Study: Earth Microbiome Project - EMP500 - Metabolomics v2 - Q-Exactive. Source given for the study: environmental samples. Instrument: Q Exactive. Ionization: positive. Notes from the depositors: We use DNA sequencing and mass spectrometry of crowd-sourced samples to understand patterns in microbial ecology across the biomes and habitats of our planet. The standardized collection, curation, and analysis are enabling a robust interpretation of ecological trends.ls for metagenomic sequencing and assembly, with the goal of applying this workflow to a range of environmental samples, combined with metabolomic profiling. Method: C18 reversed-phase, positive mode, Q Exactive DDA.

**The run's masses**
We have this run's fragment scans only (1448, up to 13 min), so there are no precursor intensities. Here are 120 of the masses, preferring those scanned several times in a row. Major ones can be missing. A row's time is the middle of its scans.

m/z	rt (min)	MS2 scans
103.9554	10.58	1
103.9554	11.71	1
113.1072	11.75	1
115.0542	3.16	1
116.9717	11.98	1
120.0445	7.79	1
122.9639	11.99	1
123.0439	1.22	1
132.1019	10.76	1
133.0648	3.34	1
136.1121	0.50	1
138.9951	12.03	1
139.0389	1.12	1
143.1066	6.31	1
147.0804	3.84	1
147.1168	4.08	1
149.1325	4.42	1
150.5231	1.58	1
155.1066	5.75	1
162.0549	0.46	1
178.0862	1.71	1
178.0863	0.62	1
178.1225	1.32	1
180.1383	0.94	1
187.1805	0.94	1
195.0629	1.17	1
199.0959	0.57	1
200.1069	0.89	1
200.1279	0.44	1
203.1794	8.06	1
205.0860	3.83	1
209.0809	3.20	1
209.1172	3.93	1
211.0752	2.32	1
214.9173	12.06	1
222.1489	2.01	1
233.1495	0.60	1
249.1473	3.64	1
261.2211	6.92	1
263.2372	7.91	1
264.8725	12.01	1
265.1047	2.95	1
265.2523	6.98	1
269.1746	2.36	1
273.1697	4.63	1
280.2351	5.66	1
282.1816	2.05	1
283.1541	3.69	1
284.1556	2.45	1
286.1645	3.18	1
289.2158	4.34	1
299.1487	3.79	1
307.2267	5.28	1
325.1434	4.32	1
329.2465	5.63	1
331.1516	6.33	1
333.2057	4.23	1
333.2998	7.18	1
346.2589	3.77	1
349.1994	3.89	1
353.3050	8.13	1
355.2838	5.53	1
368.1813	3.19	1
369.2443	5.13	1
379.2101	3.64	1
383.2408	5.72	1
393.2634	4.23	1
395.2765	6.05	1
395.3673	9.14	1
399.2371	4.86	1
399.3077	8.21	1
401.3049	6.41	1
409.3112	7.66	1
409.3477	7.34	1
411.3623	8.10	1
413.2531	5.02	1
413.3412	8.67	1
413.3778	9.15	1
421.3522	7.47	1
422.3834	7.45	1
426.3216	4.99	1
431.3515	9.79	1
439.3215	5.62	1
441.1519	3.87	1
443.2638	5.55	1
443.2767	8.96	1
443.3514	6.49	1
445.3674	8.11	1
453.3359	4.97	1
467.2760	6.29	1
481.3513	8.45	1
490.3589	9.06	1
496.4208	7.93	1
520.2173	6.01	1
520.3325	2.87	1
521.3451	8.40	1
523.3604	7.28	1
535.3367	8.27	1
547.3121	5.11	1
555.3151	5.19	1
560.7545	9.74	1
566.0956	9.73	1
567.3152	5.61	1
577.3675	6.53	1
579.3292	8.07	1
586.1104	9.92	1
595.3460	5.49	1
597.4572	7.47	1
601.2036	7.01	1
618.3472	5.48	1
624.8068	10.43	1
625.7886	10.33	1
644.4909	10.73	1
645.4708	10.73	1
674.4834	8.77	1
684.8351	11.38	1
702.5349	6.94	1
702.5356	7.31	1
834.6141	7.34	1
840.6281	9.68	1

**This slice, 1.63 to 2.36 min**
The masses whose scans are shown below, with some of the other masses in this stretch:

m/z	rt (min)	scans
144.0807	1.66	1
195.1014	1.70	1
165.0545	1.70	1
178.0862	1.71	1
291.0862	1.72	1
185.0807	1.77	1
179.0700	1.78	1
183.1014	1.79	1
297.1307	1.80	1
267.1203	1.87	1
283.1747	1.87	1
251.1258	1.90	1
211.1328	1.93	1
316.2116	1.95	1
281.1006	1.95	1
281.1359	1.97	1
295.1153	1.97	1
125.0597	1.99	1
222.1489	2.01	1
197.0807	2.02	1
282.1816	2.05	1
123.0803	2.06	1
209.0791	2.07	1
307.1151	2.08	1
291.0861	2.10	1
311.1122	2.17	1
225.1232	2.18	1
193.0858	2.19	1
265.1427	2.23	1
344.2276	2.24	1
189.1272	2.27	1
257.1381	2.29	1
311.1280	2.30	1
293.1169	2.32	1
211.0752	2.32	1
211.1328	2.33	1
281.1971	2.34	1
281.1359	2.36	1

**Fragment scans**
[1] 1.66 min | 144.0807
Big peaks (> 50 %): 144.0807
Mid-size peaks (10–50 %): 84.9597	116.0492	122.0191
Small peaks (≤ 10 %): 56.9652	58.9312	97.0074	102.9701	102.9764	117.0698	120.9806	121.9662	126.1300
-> Composition C10H10N+; not identified further. A better scan would help confirm this.

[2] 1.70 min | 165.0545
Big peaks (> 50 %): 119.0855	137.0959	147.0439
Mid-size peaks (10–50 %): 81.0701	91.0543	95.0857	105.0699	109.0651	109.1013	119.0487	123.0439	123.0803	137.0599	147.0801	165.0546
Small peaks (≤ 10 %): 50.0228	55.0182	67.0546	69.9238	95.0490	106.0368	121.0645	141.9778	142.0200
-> Tentative composition C9H9O3+.

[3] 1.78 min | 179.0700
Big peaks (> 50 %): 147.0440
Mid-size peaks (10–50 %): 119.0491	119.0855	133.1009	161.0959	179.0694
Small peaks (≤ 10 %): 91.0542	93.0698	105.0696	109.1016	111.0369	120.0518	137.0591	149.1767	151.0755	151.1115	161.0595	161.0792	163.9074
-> Tentatively Methyl 4-hydroxycinnamate, COC(=O)C=Cc1ccc(O)cc1 or a related isomer (C10H10O3, [M+H]+). Estimated probability 0.52.
Assigned peaks: m/z 91.0542 C7H7+ loss of C3H4O3 | m/z 93.0698 C7H9+ loss of C3H2O3 | m/z 105.0696 C8H9+ loss of C2H2O3 | m/z 119.0491 C8H7O+ loss of C2H4O2 | m/z 137.0591 C8H9O2+ loss of C2H2O | m/z 147.0440 C9H7O2+ loss of CH4O | m/z 151.0755 C9H11O2+ loss of CO | m/z 161.0595 C10H9O2+ loss of H2O | m/z 179.0694 precursor
Candidates for C10H10O3 [M+H]+, with the chance of each: Methyl 4-hydroxycinnamate, COC(=O)C=Cc1ccc(O)cc1: 39% | Coniferyl aldehyde, COc1cc(C=CC=O)ccc1O: 7% | something else: 54%

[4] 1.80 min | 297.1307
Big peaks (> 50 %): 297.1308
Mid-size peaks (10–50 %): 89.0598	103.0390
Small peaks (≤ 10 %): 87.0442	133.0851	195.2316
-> Tentative composition C13H22NaO6+. A better scan would help confirm this. Estimated probability 0.76.
Assigned peaks: m/z 87.0442 C4H7O2+ | m/z 89.0598 C4H9O2+ | m/z 103.0390 C4H7O3+ loss of C9H15NaO3 | m/z 133.0851 C6H13O3+ loss of C7H9NaO3 | m/z 297.1308 precursor

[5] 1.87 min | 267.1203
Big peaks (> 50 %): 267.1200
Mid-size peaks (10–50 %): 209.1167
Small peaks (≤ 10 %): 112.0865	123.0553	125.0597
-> Tentative composition C12H20NaO5+. This ion alone may not settle the call. Estimated probability 0.89.
Assigned peaks: m/z 125.0597 C7H9O2+ loss of C5H11NaO3 | m/z 209.1167 C12H17O3+ | m/z 267.1200 precursor

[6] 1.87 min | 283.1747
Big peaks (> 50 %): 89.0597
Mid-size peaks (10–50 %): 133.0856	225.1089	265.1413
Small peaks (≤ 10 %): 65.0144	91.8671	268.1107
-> [M+H]+ of C12H26O7; best candidate, uncertain: Hexaethylene glycol, OCCOCCOCCOCCOCCOCCO. Estimated probability 0.62. Class: Organooxygen compounds.
Assigned peaks: m/z 89.0597 C4H9O2+ loss of C8H18O5 | m/z 133.0856 C6H13O3+ loss of C6H14O4
Candidates for C12H26O7 [M+H]+, with the chance of each: Hexaethylene glycol, OCCOCCOCCOCCOCCOCCO: 62% | something else: 38%

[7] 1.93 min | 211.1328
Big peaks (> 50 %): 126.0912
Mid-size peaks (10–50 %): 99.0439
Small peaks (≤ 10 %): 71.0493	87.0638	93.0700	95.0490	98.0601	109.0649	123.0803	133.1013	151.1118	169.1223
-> C12H19O3+; most likely C12H18O3 as [M+H]+. No structure assigned.

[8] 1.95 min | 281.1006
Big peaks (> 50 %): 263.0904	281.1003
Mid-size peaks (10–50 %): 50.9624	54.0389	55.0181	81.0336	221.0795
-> Precursor loses H2O to 263.0904, C2H4O2 to 221.0795. Small ions: 81.0336 C5H5O+, 55.0181 C3H3O+. Candidate ion formulas, none certain: C13H14N4NaO2+, score 0.21.

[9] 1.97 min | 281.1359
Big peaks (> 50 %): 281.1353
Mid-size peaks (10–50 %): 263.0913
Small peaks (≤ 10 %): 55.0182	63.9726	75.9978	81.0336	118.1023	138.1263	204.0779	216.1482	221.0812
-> Tentative composition C13H22NaO5+. This ion alone may not settle the call.

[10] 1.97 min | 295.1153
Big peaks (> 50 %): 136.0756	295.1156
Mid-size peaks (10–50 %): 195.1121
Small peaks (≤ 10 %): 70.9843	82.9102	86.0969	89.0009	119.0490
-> C11H15N6O4+; most likely C11H14N6O4 as [M+H]+. No structure assigned. A better scan would help confirm this. Estimated probability 0.75.
Assigned peaks: m/z 86.0969 C5H12N+ | m/z 136.0756 C8H10NO+ loss of C3H5N5O3 | m/z 295.1156 precursor

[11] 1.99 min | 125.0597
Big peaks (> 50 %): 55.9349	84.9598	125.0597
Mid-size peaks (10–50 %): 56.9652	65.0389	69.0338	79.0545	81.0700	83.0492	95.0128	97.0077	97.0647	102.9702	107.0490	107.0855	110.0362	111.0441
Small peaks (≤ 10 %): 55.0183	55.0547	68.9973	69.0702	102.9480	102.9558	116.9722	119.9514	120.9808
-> Composition C7H9O2+; not identified further. May be an in-source fragment.

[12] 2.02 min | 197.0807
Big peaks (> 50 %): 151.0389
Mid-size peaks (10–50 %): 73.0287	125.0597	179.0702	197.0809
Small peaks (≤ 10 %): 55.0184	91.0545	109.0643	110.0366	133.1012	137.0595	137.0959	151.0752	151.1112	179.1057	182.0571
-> [M+H]+ of C10H12O4; best candidate, uncertain: beta-Hydroxypropiovanillone, COc1cc(C(=O)CCO)ccc1O. Estimated probability 0.57. Class: Organooxygen compounds.
Assigned peaks: m/z 73.0287 C3H5O2+ loss of C7H8O2 | m/z 125.0597 C7H9O2+ loss of C3H4O2 | m/z 137.0595 C8H9O2+ loss of C2H4O2 | m/z 151.0389 C8H7O3+ loss of C2H6O | m/z 151.0752 C9H11O2+ loss of CH2O2 | m/z 179.0702 C10H11O3+ loss of H2O | m/z 197.0809 precursor
Candidates for C10H12O4 [M+H]+, with the chance of each: beta-Hydroxypropiovanillone, COc1cc(C(=O)CCO)ccc1O: 57% | 3-hydroxy-1-(3-hydroxy-4-methoxyphenyl)propan-1-one, COc1ccc(C(=O)CCO)cc1O: 3% | something else: 40%

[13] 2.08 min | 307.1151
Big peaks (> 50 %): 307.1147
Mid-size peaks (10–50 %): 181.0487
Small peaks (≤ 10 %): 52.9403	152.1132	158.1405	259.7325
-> Tentative composition C14H20NaO6+. This ion alone may not settle the call.

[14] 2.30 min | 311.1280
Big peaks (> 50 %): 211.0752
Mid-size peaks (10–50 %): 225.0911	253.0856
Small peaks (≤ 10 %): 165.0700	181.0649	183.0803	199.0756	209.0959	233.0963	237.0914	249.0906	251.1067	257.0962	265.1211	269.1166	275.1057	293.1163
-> Composition C19H19O4+; not identified further. Estimated probability 1.00.
Assigned peaks: m/z 211.0752 C14H11O2+ loss of C5H8O2 | m/z 225.0911 C15H13O2+ loss of C4H6O2 | m/z 251.1067 C17H15O2+ loss of C2H4O2 | m/z 253.0856 C16H13O3+ loss of C3H6O | m/z 269.1166 C17H17O3+ loss of C2H2O | m/z 275.1057 C19H15O2+ loss of 2 H2O

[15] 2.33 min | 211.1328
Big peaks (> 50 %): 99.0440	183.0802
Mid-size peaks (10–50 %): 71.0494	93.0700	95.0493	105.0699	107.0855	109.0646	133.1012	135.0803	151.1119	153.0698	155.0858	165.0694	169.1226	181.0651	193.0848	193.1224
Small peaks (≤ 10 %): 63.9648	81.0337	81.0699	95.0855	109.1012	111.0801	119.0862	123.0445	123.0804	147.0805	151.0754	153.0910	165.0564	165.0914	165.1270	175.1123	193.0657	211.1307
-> Composition C12H19O3+; not identified further. Estimated probability 0.99.
Assigned peaks: m/z 71.0494 C4H7O+ loss of C8H12O2 | m/z 81.0337 C5H5O+ loss of C7H14O2 | m/z 81.0699 C6H9+ loss of C6H10O3 | m/z 93.0700 C7H9+ loss of C5H10O3 | m/z 95.0493 C6H7O+ loss of C6H12O2 | m/z 95.0855 C7H11+ loss of C5H8O3 | m/z 99.0440 C5H7O2+ loss of C7H12O | m/z 105.0699 C8H9+ loss of C4H10O3 | m/z 107.0855 C8H11+ loss of C4H8O3 | m/z 109.0646 C7H9O+ loss of C5H10O2 | m/z 109.1012 C8H13+ loss of C4H6O3 | m/z 111.0801 C7H11O+ loss of C5H8O2 | m/z 119.0862 C9H11+ loss of C3H8O3 | m/z 123.0445 C7H7O2+ loss of C5H12O | m/z 123.0804 C8H11O+ loss of C4H8O2 | m/z 133.1012 C10H13+ loss of C2H6O3 | m/z 135.0803 C9H11O+ loss of C3H8O2 | m/z 147.0805 C10H11O+ | m/z 151.0754 C9H11O2+ loss of C3H8O | m/z 151.1119 C10H15O+ loss of C2H4O2 | m/z 153.0910 C9H13O2+ loss of C3H6O | m/z 165.0914 C10H13O2+ loss of C2H6O | m/z 165.1270 C11H17O+ loss of CH2O2 | m/z 169.1226 C10H17O2+ loss of C2H2O | m/z 175.1123 C12H15O+ loss of 2 H2O | m/z 193.1224 C12H17O2+ loss of H2O | m/z 211.1307 precursor

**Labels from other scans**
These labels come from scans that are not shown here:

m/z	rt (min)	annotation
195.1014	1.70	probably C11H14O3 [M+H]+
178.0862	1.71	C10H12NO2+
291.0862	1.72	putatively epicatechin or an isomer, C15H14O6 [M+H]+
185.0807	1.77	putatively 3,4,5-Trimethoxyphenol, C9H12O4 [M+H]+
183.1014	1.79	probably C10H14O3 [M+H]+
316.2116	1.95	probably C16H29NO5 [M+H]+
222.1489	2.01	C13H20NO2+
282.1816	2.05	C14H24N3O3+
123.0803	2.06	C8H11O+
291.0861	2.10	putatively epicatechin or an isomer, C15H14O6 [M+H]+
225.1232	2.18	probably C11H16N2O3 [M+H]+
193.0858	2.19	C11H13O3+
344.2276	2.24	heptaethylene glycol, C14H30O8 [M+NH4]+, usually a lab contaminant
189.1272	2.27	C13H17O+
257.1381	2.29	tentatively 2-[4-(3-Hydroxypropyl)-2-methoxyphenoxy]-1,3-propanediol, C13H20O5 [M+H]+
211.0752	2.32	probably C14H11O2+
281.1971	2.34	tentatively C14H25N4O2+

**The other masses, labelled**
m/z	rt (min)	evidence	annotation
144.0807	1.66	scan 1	probably C10H10N+
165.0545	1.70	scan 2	tentatively C9H9O3+
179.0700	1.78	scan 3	tentatively Methyl 4-hydroxycinnamate or an isomer, C10H10O3 [M+H]+
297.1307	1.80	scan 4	tentatively C13H22NaO6+
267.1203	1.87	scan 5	tentatively C12H20NaO5+
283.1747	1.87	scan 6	tentatively Hexaethylene glycol, C12H26O7 [M+H]+, usually a lab contaminant
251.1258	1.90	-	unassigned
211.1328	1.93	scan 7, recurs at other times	probably C12H18O3 [M+H]+ (perhaps background, or a peak's tail)
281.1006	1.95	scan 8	unassigned
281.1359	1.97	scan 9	tentatively C13H22NaO5+
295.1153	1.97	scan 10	probably C11H14N6O4 [M+H]+
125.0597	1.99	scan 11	probably C7H9O2+
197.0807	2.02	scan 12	tentatively beta-Hydroxypropiovanillone, C10H12O4 [M+H]+
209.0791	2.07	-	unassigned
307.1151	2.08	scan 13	tentatively C14H20NaO6+
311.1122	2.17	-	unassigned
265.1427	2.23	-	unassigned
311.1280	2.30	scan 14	C19H19O4+
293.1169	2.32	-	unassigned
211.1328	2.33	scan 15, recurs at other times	C12H19O3+ (perhaps background, or a peak's tail)
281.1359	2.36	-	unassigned